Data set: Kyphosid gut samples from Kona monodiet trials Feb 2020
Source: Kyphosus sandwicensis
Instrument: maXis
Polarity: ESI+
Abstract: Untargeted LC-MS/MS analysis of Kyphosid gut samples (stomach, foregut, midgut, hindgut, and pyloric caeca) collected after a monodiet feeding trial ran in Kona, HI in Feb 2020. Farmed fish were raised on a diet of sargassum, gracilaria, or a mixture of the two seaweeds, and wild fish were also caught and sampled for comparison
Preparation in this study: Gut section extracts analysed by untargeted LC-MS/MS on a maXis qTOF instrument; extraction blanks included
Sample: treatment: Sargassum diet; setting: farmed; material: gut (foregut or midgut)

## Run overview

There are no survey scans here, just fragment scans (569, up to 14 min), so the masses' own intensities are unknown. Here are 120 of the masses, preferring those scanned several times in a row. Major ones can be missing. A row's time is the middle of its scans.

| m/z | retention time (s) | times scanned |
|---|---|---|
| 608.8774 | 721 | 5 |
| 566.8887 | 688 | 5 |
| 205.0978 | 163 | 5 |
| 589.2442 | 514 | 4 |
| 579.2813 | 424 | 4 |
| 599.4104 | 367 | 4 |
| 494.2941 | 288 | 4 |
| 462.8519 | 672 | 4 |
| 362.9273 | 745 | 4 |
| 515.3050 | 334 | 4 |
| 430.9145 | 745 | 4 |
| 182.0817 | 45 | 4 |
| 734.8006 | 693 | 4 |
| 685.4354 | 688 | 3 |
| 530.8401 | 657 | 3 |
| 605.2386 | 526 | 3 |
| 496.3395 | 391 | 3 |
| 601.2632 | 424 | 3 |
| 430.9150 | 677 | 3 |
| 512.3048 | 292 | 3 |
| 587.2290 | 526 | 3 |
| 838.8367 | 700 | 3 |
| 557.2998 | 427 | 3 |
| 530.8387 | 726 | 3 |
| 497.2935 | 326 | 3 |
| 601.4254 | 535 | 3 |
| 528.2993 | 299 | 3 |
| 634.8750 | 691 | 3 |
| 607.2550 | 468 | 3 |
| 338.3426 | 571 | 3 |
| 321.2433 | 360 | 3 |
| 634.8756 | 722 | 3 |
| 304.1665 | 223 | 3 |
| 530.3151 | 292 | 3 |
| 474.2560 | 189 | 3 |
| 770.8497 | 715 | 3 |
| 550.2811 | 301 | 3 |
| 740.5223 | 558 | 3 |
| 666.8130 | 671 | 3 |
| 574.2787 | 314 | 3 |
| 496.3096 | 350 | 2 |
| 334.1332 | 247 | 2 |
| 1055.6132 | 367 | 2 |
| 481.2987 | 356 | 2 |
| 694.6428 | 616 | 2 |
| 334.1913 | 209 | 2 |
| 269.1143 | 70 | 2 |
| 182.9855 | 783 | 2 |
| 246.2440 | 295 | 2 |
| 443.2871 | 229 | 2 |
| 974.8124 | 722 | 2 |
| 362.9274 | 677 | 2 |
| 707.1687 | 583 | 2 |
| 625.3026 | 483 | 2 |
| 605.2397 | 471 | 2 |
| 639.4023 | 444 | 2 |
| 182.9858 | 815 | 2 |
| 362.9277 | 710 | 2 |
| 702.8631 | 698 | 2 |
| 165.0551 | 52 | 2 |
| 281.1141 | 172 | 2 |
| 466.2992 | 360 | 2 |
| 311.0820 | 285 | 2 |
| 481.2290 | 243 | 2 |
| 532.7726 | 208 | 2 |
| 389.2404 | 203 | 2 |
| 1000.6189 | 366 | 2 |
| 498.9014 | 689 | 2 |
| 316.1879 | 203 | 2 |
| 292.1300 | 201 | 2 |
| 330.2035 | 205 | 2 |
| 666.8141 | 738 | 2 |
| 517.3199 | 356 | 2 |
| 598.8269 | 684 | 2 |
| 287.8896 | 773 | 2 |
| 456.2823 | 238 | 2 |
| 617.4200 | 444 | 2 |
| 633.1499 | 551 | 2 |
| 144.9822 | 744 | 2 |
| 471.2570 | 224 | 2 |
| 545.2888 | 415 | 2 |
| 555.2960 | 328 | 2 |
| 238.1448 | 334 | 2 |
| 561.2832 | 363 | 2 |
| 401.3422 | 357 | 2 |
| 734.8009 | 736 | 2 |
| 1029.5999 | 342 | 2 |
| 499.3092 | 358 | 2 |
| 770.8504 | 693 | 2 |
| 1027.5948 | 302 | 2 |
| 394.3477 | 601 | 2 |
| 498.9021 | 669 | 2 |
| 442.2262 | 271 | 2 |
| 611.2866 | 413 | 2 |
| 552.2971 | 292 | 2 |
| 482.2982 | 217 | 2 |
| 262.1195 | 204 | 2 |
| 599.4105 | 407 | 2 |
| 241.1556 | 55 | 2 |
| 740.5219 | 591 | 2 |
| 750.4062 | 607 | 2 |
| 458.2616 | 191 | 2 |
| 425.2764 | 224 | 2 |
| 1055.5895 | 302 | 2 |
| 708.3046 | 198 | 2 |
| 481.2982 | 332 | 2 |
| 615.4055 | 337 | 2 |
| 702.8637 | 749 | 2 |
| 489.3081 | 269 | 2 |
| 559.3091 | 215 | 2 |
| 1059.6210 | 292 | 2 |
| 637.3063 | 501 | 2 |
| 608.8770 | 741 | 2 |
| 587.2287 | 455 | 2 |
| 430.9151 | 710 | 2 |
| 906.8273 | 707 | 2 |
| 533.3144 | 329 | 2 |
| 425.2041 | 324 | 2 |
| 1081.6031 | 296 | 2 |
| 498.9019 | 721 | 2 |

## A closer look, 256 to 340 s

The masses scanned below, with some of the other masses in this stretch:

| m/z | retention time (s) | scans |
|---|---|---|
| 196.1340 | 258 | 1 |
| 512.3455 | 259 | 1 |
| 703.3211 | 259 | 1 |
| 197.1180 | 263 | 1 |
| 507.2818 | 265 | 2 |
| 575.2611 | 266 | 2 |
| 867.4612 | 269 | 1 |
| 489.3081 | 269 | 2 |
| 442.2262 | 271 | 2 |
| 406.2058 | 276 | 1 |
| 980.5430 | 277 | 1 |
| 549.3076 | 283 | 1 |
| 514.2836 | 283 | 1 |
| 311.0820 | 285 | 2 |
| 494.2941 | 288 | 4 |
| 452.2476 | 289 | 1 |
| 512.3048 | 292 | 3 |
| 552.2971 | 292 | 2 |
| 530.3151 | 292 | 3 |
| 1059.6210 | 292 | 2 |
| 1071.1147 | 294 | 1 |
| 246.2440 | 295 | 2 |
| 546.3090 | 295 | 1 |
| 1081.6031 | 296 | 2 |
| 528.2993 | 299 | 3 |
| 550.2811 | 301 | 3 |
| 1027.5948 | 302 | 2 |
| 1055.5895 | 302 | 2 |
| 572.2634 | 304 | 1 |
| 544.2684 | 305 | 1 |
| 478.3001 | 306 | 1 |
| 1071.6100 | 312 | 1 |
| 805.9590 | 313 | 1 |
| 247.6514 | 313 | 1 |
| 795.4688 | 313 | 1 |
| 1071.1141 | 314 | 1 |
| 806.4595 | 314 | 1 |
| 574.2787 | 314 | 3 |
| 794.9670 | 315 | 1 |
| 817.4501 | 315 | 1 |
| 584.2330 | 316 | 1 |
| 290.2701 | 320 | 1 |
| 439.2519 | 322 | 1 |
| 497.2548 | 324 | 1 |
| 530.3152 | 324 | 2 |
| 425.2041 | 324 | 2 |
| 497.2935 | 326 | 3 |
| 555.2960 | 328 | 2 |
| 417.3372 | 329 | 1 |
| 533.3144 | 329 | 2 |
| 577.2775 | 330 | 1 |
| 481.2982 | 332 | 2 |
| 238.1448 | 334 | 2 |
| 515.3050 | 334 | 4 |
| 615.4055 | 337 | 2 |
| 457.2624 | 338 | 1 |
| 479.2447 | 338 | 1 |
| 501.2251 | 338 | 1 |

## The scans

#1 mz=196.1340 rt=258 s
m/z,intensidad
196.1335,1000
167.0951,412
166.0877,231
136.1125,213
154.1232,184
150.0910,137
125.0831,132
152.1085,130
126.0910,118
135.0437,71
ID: Ion formula C11H18NO2+; adduct and structure open. Confidence 0.99.
Fragment ions: 126.0910 = C7H12NO+; 136.1125 = C9H14N+; 150.0910 = C9H12NO+; 154.1232 = C9H16NO+; 167.0951 = C9H13NO2+•; 196.1335 = C11H18NO2+ precursor

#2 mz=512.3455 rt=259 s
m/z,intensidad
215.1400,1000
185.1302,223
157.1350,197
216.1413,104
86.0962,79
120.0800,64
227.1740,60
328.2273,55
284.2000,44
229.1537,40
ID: C25H46N5O6+; most likely C25H45N5O6 as [M+H]+. No structure assigned. Confidence 0.75. Likely class: Polypeptides.
Fragment ions: 86.0962 = C5H12N+; 120.0800 = C8H10N+; 215.1400 = C10H19N2O3+
Chance of each structure for C25H45N5O6 [M+H]+: CCC(C)C(NC(=O)C(C)N)C(=O)NC(CC(C)C)C(=O)N1CCCC1C(=O)NC(C(=O)O)C(C)C (in silico): 0.04; CC(C)CC(NC(=O)C(C)N)C(=O)NC(CC(C)C)C(=O)N1CCCC1C(=O)NC(C(=O)O)C(C)C (in silico): 0.04; CCC(C)C(NC(=O)C(C)N)C(=O)NC(C(=O)N1CCCC1C(=O)NC(C(=O)O)C(C)C)C(C)CC (in silico): 0.03; other: 0.89

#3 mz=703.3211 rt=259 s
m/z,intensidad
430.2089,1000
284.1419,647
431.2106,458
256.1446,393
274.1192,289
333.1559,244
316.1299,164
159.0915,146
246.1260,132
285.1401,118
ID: [M+H]+ of C35H42N8O8; probably NC(=O)CCC(NC(=O)C(Cc1c[nH]c2ccccc12)NC(=O)C1CCCN1C(=O)C(Cc1c[nH]c2ccccc12)NC(=O)C(N)CO)C(=O)O or a near isomer. Confidence 0.74. Likely class: Polypeptides.
Fragment ions: 159.0915 = C10H11N2+; 246.1260 = C15H18O3+•; 256.1446 = C15H18N3O+; 274.1192 = C14H16N3O3+; 284.1419 = C21H18N+; 430.2089 = C21H28N5O5+

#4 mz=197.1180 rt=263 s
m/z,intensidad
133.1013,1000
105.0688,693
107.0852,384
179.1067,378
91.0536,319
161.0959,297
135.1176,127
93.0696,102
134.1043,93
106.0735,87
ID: Neutral formula C11H16O3 ([M+H]+); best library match Loliolide, SMILES C1C(O)CC2(C)OC(=O)C=C2C1(C)C. Belongs to Organoheterocyclic compounds / Benzofurans.
Fragment ions: 91.0536 = C7H7+; 93.0696 = C7H9+; 105.0688 = C8H9+; 107.0852 = C8H11+; 133.1013 = C10H13+; 135.1176 = C10H15+; 161.0959 = C11H13O+; 179.1067 = C11H15O2+

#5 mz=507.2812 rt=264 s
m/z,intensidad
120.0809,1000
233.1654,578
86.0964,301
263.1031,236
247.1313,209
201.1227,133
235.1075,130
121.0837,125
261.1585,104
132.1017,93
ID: C25H39N4O7+; most likely C25H38N4O7 as [M+H]+. No structure assigned. Confidence 0.99. Likely class: Polypeptides.
Fragment ions: 86.0964 = C5H12N+; 120.0809 = C8H10N+; 132.1017 = C6H14NO2+; 201.1227 = C9H17N2O3+; 233.1654 = C14H21N2O+; 235.1075 = C12H15N2O3+; 261.1585 = C15H21N2O2+; 263.1031 = C13H15N2O4+

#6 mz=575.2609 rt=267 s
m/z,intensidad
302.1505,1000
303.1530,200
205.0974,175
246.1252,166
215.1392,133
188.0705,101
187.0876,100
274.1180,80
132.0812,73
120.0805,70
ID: Ion formula C30H35N6O6+; adduct and structure open. Confidence 0.98. Likely class: Polypeptides.
Fragment ions: 120.0805 = C8H10N+; 132.0812 = C9H10N+; 187.0876 = C11H11N2O+; 188.0705 = C11H10NO2+; 205.0974 = C11H13N2O2+; 215.1392 = C10H19N2O3+; 274.1180 = C14H16N3O3+; 302.1505 = C16H20N3O3+

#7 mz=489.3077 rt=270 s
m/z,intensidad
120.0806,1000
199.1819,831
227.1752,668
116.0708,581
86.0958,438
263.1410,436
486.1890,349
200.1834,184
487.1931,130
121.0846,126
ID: C26H41N4O5+; most likely C26H40N4O5 as [M+H]+. No structure assigned. Confidence 0.97. Likely class: Polypeptides.
Fragment ions: 86.0958 = C5H12N+; 116.0708 = C5H10NO2+; 120.0806 = C8H10N+; 199.1819 = C11H23N2O+; 227.1752 = C12H23N2O2+; 263.1410 = C14H19N2O3+
Chance of each structure for C26H40N4O5 [M+H]+: CCC(C)C(NC(=O)C(N)CC(C)C)C(=O)NC(Cc1ccccc1)C(=O)N1CCCC1C(=O)O (in silico): 0.07; CC(C)CC(N)C(=O)NC(CC(C)C)C(=O)NC(Cc1ccccc1)C(=O)N1CCCC1C(=O)O (in silico): 0.07; other: 0.86

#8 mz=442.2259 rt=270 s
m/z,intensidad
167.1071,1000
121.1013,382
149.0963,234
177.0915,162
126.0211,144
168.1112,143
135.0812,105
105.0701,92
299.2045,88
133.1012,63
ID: Candidate ion formulas, none certain: C22H36NO6S+, score 0.67. If C22H36NO6S+: fragments: 299.2045 C17H31O2S+, 177.0915 C11H13O2+, 167.1071 C10H15O2+, 149.0963 C10H13O+, 135.0812 C9H11O+, 133.1012 C10H13+, 126.0211 C2H8NO3S+, 121.1013 C9H13+, 105.0701 C8H9+. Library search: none.

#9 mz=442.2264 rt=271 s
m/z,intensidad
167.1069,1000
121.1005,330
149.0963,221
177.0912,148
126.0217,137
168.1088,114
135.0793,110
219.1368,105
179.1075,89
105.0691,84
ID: No confident formula. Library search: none.

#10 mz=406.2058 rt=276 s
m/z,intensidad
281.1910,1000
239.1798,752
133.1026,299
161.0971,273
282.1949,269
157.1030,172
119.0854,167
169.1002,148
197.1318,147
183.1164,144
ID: Fragments with one fitting formula: 119.0854 C9H11+. No confident formula. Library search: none. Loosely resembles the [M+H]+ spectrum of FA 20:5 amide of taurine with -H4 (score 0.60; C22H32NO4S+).

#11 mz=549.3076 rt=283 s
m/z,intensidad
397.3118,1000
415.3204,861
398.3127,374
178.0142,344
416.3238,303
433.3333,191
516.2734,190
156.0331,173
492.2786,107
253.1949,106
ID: Tentative composition C27H49O9S+. Another ion of the same compound would help confirm this.

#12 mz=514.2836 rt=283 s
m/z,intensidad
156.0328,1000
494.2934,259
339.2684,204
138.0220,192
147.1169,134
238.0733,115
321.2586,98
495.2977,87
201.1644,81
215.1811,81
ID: Tentatively 7-oxo-taurodeoxycholate, CC(CCC(=O)NCCS(=O)(=O)O)C1CCC2C3C(=O)CC4CC(O)CCC4(C)C3CC(O)C12C (C26H43NO7S, [M+H]+). Confidence 0.56. Likely class: Steroids and steroid derivatives. This scan alone may not settle the call.
Fragment ions: 138.0220 = C3H8NO3S+; 147.1169 = C11H15+; 156.0328 = C3H10NO4S+; 201.1644 = C15H21+; 215.1811 = C16H23+; 238.0733 = C8H16NO5S+; 321.2586 = C24H33+; 339.2684 = C24H35O+
Chance of each structure for C26H43NO7S [M+H]+: 7-oxo-taurodeoxycholate, CC(CCC(=O)NCCS(=O)(=O)O)C1CCC2C3C(=O)CC4CC(O)CCC4(C)C3CC(O)C12C: 0.56; other: 0.44

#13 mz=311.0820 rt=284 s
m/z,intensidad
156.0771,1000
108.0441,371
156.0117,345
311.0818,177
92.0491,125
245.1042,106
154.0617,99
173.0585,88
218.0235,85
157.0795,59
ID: Likely Sulfadimethoxine, COc1cc(NS(=O)(=O)c2ccc(N)cc2)nc(OC)n1 (C12H14N4O4S, [M+H]+). Confidence 0.79. Likely class: Benzene and substituted derivatives.
Fragment ions: 92.0491 = C6H6N+; 108.0441 = C6H6NO+; 154.0617 = C6H8N3O2+; 156.0117 = C6H6NO2S+; 156.0771 = C6H10N3O2+; 218.0235 = C6H8N3O4S+; 245.1042 = C12H13N4O2+; 311.0818 = C12H15N4O4S+ precursor
Chance of each structure for C12H14N4O4S [M+H]+: Sulfadimethoxine, COc1cc(NS(=O)(=O)c2ccc(N)cc2)nc(OC)n1: 0.79; sulphamoprine, COc1cc(OC)nc(NS(=O)(=O)c2ccc(N)cc2)n1: 0.09; Sulfadoxine, COc1ncnc(NS(=O)(=O)c2ccc(N)cc2)c1OC: 0.05; other: 0.07

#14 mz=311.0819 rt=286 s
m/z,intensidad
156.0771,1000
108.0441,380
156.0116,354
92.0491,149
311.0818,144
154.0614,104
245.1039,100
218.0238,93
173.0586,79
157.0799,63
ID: Likely Sulfadimethoxine, COc1cc(NS(=O)(=O)c2ccc(N)cc2)nc(OC)n1 (C12H14N4O4S, [M+H]+). Confidence 0.79. Likely class: Benzene and substituted derivatives.
Fragment ions: 92.0491 = C6H6N+; 108.0441 = C6H6NO+; 154.0614 = C6H8N3O2+; 156.0116 = C6H6NO2S+; 156.0771 = C6H10N3O2+; 218.0238 = C6H8N3O4S+; 245.1039 = C12H13N4O2+; 311.0818 = C12H15N4O4S+ precursor
Chance of each structure for C12H14N4O4S [M+H]+: Sulfadimethoxine, COc1cc(NS(=O)(=O)c2ccc(N)cc2)nc(OC)n1: 0.79; sulphamoprine, COc1cc(OC)nc(NS(=O)(=O)c2ccc(N)cc2)n1: 0.09; Sulfadoxine, COc1ncnc(NS(=O)(=O)c2ccc(N)cc2)c1OC: 0.05; other: 0.07

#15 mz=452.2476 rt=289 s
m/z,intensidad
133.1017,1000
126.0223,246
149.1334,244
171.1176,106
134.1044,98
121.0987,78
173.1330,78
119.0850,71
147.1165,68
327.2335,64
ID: Fragments with one fitting formula: 173.1330 C13H17+, 171.1176 C13H15+, 149.1334 C11H17+, 147.1165 C11H15+, 133.1017 C10H13+, 119.0850 C9H11+. No confident formula. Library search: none. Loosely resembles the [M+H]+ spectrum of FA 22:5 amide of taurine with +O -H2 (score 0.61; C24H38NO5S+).

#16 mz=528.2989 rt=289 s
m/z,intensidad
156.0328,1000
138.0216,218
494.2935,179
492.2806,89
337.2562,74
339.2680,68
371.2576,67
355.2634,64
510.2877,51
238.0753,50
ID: C27H46NO7S+; most likely C27H45NO7S as [M+H]+. No structure assigned. Confidence 0.87. Likely class: Steroids and steroid derivatives. This scan alone may not settle the call.
Fragment ions: 138.0216 = C3H8NO3S+; 156.0328 = C3H10NO4S+; 238.0753 = C8H16NO5S+; 339.2680 = C24H35O+; 355.2634 = C24H35O2+; 371.2576 = C24H35O3+; 492.2806 = C27H42NO5S+; 510.2877 = C27H44NO6S+
Chance of each structure for C27H45NO7S [M+H]+: CC(CCC(=O)NC(CO)CS(=O)(=O)O)C1CCC2C3C(=O)CC4CC(O)CCC4(C)C3CCC12C (in silico): 0.16; other: 0.84

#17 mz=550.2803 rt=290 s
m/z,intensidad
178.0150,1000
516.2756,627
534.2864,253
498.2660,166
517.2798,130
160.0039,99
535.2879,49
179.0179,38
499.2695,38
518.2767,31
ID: Comes out with scan 16, and together they fit one molecule, C27H45NO7S, as [M+H]+ there and [M+Na]+ here. The ion is then C27H45NNaO7S+.

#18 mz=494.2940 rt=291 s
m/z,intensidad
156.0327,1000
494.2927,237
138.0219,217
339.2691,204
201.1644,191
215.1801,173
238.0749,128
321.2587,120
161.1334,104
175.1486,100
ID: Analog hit: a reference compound | CC(CCC(=O)NC(CCS(=O)(=O)O)C(=O)O)C1CCC2C3C(O)CC4CC(O)CCC4(C)C3CCC12C | [M+H-2H2O]+ | delta -27.9949 | -CO. Ion formula C27H44NO5S+.
Fragment ions: 138.0219 = C3H8NO3S+; 156.0327 = C3H10NO4S+; 161.1334 = C12H17+; 175.1486 = C13H19+; 201.1644 = C15H21+; 215.1801 = C16H23+; 238.0749 = C8H16NO5S+; 321.2587 = C24H33+; 339.2691 = C24H35O+; 494.2927 = C27H44NO5S+ precursor

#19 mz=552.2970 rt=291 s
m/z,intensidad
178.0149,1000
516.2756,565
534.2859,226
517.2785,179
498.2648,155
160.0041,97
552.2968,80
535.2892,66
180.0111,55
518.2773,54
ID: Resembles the [M+Na]+ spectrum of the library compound (CC(CCC(=O)NC(CCS(=O)(=O)O)C(=O)O)C1CCC2C3C(O)CC4CC(O)CCC4(C)C3CCC12C, m/z 580.2915); the precursor differs by -CO. That gives C27H47NO7S ([M+Na]+).
Fragment ions: 534.2859 = C27H45NNaO6S+; 552.2968 = C27H47NNaO7S+ precursor

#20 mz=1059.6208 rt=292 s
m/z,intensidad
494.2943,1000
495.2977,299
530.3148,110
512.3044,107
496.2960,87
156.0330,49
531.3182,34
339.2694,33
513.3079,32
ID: Tentative composition C54H95N2O14S2+. Confidence 0.75. Likely class: Steroids and steroid derivatives.
Fragment ions: 156.0330 = C3H10NO4S+
Chance of each structure for C27H47NO7S [2M+H]+: CC(CCC(=O)NC(CO)CS(=O)(=O)O)C1CCC2C3CCC4CC(O)CCC4(C)C3CC(O)C12C: 0.11; CC(CCC(=O)NC(CO)CS(=O)(=O)O)C1CCC2C3C(O)CC4CC(O)CCC4(C)C3CCC12C (in silico): 0.10; CC(CCC(=O)N(C)CCS(=O)(=O)O)C1CCC2C3C(O)C(O)C4CC(O)CCC4(C)C3CCC12C: 0.06; CC(CCC(=O)NCC(O)CS(=O)(=O)O)C1CCC2C3C(O)CC4CC(O)CCC4(C)C3CCC12C (in silico): 0.04; other: 0.69

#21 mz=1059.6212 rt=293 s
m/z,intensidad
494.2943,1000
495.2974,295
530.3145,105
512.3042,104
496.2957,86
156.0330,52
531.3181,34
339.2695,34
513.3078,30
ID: Tentative composition C54H95N2O14S2+. Confidence 0.75. Likely class: Steroids and steroid derivatives.
Fragment ions: 156.0330 = C3H10NO4S+; 496.2957 = C23H46NO8S+
Chance of each structure for C27H47NO7S [2M+H]+: CC(CCC(=O)NC(CO)CS(=O)(=O)O)C1CCC2C3CCC4CC(O)CCC4(C)C3CC(O)C12C: 0.11; CC(CCC(=O)NC(CO)CS(=O)(=O)O)C1CCC2C3C(O)CC4CC(O)CCC4(C)C3CCC12C (in silico): 0.10; CC(CCC(=O)N(C)CCS(=O)(=O)O)C1CCC2C3C(O)C(O)C4CC(O)CCC4(C)C3CCC12C: 0.06; CC(CCC(=O)NCC(O)CS(=O)(=O)O)C1CCC2C3C(O)CC4CC(O)CCC4(C)C3CCC12C (in silico): 0.04; other: 0.69

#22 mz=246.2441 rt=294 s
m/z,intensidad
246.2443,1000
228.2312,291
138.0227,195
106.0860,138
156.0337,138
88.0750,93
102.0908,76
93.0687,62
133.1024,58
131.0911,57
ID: Tentative composition C14H32NO2+.

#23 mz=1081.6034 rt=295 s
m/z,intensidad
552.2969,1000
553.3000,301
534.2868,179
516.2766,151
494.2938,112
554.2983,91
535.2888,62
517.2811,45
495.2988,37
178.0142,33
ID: Elutes with scan 19, and together they fit one molecule, C27H47NO7S, as [M+Na]+ there and [2M+Na]+ here. That would make the ion C54H94N2NaO14S2+.

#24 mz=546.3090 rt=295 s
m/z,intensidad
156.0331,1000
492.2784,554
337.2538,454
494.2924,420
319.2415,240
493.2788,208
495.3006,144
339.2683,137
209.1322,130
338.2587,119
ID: C27H48NO8S+; most likely C27H47NO8S as [M+H]+. No structure assigned. Confidence 0.76. Likely class: Steroids and steroid derivatives.
Fragment ions: 156.0331 = C3H10NO4S+; 209.1322 = C16H17+; 319.2415 = C24H31+; 339.2683 = C24H35O+; 492.2784 = C27H42NO5S+
Chance of each structure for C27H47NO8S [M+H]+: CC(CCC(=O)NC(CO)CS(=O)(=O)O)C1CCC2C3C(O)CC4CC(O)CCC4(C)C3CC(O)C12C: 0.12; CC(CCC(=O)NC(CO)CS(=O)(=O)O)C1CCC2C3C(O)C(O)C4CC(O)CCC4(C)C3CCC12C (in silico): 0.04; other: 0.84

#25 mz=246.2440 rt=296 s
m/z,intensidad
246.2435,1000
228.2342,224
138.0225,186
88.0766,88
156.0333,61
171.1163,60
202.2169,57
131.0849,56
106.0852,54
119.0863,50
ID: C14H32NO2+; most likely C14H31NO2 as [M+H]+. No structure assigned.

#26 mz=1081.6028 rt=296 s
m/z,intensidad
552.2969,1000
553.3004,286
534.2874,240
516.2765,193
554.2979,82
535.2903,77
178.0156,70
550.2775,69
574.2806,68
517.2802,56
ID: Elutes with scan 19, and together they fit one molecule, C27H47NO7S, as [M+Na]+ there and [2M+Na]+ here. So this ion is probably C54H94N2NaO14S2+.

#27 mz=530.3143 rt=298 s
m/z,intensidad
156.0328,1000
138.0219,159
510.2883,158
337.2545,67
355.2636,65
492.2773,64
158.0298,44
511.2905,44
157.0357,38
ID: Comes out with scan 19, and together they fit one molecule, C27H47NO7S, as [M+Na]+ there and [M+H]+ here. So this ion is probably C27H48NO7S+.
Fragment ions: 138.0219 = C3H8NO3S+; 156.0328 = C3H10NO4S+; 158.0298 = C2H8NO7+; 355.2636 = C24H35O2+
Chance of each structure for C27H47NO7S [M+H]+: CC(CCC(=O)NC(CO)CS(=O)(=O)O)C1CCC2C3C(O)CC4CC(O)CCC4(C)C3CCC12C (in silico): 0.10; CC(CCC(=O)NC(CO)CS(=O)(=O)O)C1CCC2C3CCC4CC(O)CCC4(C)C3CC(O)C12C: 0.05; CC(CCC(=O)NCC(O)CS(=O)(=O)O)C1CCC2C3C(O)CC4CC(O)CCC4(C)C3CCC12C (in silico): 0.05; other: 0.80

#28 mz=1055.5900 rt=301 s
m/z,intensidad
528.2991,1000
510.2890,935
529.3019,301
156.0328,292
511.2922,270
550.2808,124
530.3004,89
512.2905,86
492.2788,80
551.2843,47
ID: This mass peaks at the same time as that of scan 16, and together they fit one molecule, C27H45NO7S, as [M+H]+ there and [2M+H]+ here. So this ion is probably C54H91N2O14S2+.

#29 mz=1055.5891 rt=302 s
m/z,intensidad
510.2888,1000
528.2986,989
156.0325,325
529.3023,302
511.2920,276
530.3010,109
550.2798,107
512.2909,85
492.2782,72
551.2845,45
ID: This mass peaks at the same time as that of scan 16, and together they fit one molecule, C27H45NO7S, as [M+H]+ there and [2M+H]+ here. The ion is then C54H91N2O14S2+.

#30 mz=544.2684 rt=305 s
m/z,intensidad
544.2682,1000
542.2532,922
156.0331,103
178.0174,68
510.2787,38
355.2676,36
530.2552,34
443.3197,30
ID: Candidate ion formulas, none certain: C27H47NO4PS2+, score 0.09. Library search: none.

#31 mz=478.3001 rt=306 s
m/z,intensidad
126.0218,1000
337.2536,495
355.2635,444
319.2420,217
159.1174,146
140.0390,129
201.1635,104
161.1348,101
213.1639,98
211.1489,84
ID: Tentative composition C27H44NO4S+. Confidence 0.60.
Fragment ions: 126.0218 = C2H8NO3S+; 159.1174 = C12H15+; 161.1348 = C9H21S+; 201.1635 = C15H21+; 211.1489 = C16H19+; 213.1639 = C16H21+; 319.2420 = C24H31+; 337.2536 = C24H33O+; 355.2635 = C24H35O2+

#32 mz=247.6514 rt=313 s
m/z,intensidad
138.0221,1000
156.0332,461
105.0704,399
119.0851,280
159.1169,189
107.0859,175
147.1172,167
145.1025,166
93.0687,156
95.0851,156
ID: No confident formula. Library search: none.

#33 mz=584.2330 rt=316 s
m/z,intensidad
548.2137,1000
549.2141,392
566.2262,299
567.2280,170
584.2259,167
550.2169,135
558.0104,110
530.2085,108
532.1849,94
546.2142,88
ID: Best formula C28H32F2N7O3P as [M+H]+; not identified further.
Fragment ions: 549.2141 = C28H31FN6O3P+

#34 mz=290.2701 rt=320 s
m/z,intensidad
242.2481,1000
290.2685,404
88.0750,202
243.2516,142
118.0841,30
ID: Tentative composition C16H36NO3+. Confidence 0.50.
Fragment ions: 88.0750 = C4H10NO+; 242.2481 = C15H32NO+; 290.2685 = C16H36NO3+ precursor
Chance of each structure for C16H36NO3 [M]+: dodecyl-hydroxy-bis(2-hydroxyethyl)azanium, CCCCCCCCCCCC[N+](O)(CCO)CCO: 0.43; other: 0.57

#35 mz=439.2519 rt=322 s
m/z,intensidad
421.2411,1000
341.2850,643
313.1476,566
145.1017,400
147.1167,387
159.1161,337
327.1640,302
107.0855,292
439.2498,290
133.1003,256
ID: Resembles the [M+H-2H2O]+ spectrum of a known compound (CC(CCCO)C1CCC2C3C(O)CC4CC(O)CCC4(C)C3CC(O)C12C, m/z 359.2945); the precursor differs by +O3S. That gives C24H39O5S+. Most simply sulfate added, position undetermined. The formula is firmer than the structure.
Fragment ions: 107.0855 = C8H11+; 133.1003 = C10H13+; 145.1017 = C11H13+; 147.1167 = C11H15+; 159.1161 = C12H15+; 313.1476 = C16H25O4S+; 327.1640 = C17H27O4S+; 341.2850 = C24H37O+; 421.2411 = C24H37O4S+; 439.2498 = C24H39O5S+ precursor

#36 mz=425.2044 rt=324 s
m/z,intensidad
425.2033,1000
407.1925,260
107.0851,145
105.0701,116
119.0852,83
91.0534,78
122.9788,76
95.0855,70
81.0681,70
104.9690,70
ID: Losses from the precursor: H2O to 407.1925. Fragments with one fitting formula: 119.0852 C9H11+, 107.0851 C8H11+, 105.0701 C8H9+, 95.0855 C7H11+. No confident formula. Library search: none.

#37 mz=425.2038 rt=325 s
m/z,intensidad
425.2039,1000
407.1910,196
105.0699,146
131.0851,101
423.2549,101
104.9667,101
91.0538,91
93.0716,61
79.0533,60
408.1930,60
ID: Losses from the precursor: H2O to 407.1910. Fragments with one fitting formula: 131.0851 C10H11+, 105.0699 C8H9+, 91.0538 C7H7+. Often a marker: 91.0538 (benzyl or tropylium); isomers are possible. No confident formula. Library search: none.

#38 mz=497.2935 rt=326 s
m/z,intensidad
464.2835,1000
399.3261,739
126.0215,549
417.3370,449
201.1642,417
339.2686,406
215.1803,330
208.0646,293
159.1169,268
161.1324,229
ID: Ion formula C27H45O6S+; adduct and structure open. Confidence 0.91. Likely class: Steroids and steroid derivatives.
Fragment ions: 159.1169 = C12H15+; 161.1324 = C12H17+; 201.1642 = C15H21+; 215.1803 = C16H23+; 339.2686 = C24H35O+; 399.3261 = C27H43O2+; 417.3370 = C27H45O3+

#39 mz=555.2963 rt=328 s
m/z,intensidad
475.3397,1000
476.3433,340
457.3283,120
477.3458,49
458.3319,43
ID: C27H48NaO8S+; most likely C27H48O8S as [M+Na]+. No structure assigned. Confidence 1.00. Likely class: Steroids and steroid derivatives.
Fragment ions: 457.3283 = C27H46NaO4+; 475.3397 = C27H48NaO5+

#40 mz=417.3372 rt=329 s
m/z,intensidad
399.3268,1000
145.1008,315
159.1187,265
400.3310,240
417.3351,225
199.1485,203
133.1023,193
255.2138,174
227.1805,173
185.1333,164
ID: Ion formula C27H45O3+; adduct and structure open. Confidence 1.00. Likely class: Steroids and steroid derivatives.
Fragment ions: 133.1023 = C10H13+; 145.1008 = C11H13+; 185.1333 = C14H17+; 199.1485 = C15H19+; 227.1805 = C17H23+; 399.3268 = C27H43O2+; 417.3351 = C27H45O3+ precursor

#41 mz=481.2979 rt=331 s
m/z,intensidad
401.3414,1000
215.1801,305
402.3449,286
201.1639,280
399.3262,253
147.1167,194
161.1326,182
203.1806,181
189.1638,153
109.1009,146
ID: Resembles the [M+H-2H2O]+ spectrum of CARP toxin (CC(CCCC(CO)COS(=O)(=O)O)C1CCC2C3C(O)CC4CC(O)CCC4(C)C3CC(O)C12C, m/z 497.2931); the precursor differs by -O. Ion formula C27H45O5S+. The link is tentative.
Fragment ions: 109.1009 = C8H13+; 147.1167 = C11H15+; 161.1326 = C12H17+; 201.1639 = C15H21+; 215.1801 = C16H23+; 399.3262 = C27H43O2+; 401.3414 = C27H45O2+

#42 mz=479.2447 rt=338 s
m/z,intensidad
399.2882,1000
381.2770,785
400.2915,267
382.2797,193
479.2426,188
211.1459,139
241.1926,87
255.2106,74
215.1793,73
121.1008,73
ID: C24H40NaO6S+; most likely C24H40O6S as [M+Na]+. No structure assigned. Confidence 0.80. Likely class: Steroids and steroid derivatives.
Fragment ions: 121.1008 = C9H13+; 215.1793 = C16H23+; 255.2106 = C19H27+; 381.2770 = C24H38NaO2+; 399.2882 = C24H40NaO3+; 479.2426 = C24H40NaO6S+ precursor
Chance of each structure for C24H40O6S [M+Na]+: SLCA - Sulfolithocholic acid, CC(CCC(=O)O)C1CCC2C3CCC4CC(OS(=O)(=O)O)CCC4(C)C3CCC12C: 0.37; other: 0.63

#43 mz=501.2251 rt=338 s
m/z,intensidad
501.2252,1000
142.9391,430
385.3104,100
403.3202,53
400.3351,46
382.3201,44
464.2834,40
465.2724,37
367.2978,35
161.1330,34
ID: Elutes with scan 42, and together they fit one molecule, C24H40O6S, as [M+Na]+ there and [M+2Na-H]+ here. Going by this scan only: Fragments with one fitting formula: 161.1330 C12H17+. No confident formula. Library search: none.

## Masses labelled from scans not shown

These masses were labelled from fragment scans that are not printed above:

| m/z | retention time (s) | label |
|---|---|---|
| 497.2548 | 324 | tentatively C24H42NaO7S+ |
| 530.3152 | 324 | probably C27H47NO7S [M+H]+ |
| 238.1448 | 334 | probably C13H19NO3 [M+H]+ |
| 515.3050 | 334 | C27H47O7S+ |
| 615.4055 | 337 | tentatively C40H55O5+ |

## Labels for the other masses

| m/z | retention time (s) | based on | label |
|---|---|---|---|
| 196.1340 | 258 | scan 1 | C11H18NO2+ |
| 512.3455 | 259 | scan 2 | probably C25H45N5O6 [M+H]+ |
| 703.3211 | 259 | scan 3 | likely NC(=O)CCC(NC(=O)C(Cc1c[nH]c2ccccc12)NC(=O)C1CCCN1C(=O)C(Cc1c[nH]c2ccccc12)NC(=O)C(N)CO)C(=O)O or an isomer, C35H42N8O8 [M+H]+ |
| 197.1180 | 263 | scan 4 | putatively Loliolide, C11H16O3 [M+H]+ |
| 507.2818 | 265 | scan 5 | probably C25H38N4O7 [M+H]+ |
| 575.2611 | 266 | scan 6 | C30H35N6O6+ |
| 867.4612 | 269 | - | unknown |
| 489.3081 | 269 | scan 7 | probably C26H40N4O5 [M+H]+ |
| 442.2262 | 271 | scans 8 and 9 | unknown |
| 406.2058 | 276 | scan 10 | unknown |
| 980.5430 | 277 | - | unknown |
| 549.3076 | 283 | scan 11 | tentatively C27H49O9S+ |
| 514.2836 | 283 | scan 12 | tentatively 7-oxo-taurodeoxycholate, C26H43NO7S [M+H]+ |
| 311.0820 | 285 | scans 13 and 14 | likely Sulfadimethoxine, C12H14N4O4S [M+H]+, often an added standard |
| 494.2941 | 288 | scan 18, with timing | probably [M+H-2H2O]+ of the molecule that gives 530.3151 (C27H47NO7S) |
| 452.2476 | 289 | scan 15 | unknown |
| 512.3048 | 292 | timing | probably [M+H-H2O]+ of the molecule that gives 530.3151 (C27H47NO7S) |
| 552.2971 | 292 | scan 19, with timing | probably [M+Na]+ of the molecule that gives 530.3151 (C27H47NO7S) |
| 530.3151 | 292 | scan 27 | probably C27H47NO7S [M+H]+ |
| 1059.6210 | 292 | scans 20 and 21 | tentatively C54H95N2O14S2+ |
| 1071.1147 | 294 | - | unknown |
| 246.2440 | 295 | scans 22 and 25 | probably C14H31NO2 [M+H]+ |
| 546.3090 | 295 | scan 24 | probably C27H47NO8S [M+H]+ |
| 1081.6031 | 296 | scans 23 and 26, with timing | probably [2M+Na]+ of the molecule that gives 530.3151 (C27H47NO7S) |
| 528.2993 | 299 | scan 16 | probably C27H45NO7S [M+H]+ |
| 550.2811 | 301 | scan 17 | tentatively C27H45NNaO7S+ |
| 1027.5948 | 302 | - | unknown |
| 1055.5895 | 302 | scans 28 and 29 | tentatively C54H91N2O14S2+ |
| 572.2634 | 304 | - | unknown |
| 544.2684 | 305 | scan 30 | unknown |
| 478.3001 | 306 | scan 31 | tentatively C27H44NO4S+ |
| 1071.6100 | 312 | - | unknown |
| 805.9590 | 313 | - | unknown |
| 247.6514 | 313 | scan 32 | unknown |
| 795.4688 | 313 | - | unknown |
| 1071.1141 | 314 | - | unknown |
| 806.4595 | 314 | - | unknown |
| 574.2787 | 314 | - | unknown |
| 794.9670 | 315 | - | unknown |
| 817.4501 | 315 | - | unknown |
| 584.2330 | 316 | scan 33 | probably C28H32F2N7O3P [M+H]+ |
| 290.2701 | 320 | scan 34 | tentatively C16H36NO3+ |
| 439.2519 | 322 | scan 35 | C24H39O5S+ |
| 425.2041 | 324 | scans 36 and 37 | unknown |
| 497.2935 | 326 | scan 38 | C27H45O6S+ |
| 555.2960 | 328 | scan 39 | probably C27H48O8S [M+Na]+ |
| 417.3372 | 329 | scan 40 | C27H45O3+ |
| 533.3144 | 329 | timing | probably [M+H]+ of the molecule that gives 555.2960 (C27H48O8S) |
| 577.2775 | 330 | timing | probably [M+2Na-H]+ of the molecule that gives 555.2960 (C27H48O8S) |
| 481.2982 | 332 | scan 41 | C27H45O5S+ |
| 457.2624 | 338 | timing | probably [M+H]+ of the molecule that gives 479.2447 (C24H40O6S) |
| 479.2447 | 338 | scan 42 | probably C24H40O6S [M+Na]+ |
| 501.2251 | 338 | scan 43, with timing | probably [M+2Na-H]+ of the molecule that gives 479.2447 (C24H40O6S) |

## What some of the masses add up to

- At 292 s, 5 masses probably come from one molecule, C27H47NO7S: 530.3151 [M+H]+, 552.2971 [M+Na]+, 512.3048 [M+H-H2O]+, 494.2941 [M+H-2H2O]+ and 1081.6031 [2M+Na]+.
- At 328 s, 3 masses probably come from one molecule, C27H48O8S: 555.2960 [M+Na]+, 533.3144 [M+H]+ and 577.2775 [M+2Na-H]+.
- At 338 s, 3 masses probably come from one molecule, C24H40O6S: 479.2447 [M+Na]+, 457.2624 [M+H]+ and 501.2251 [M+2Na-H]+.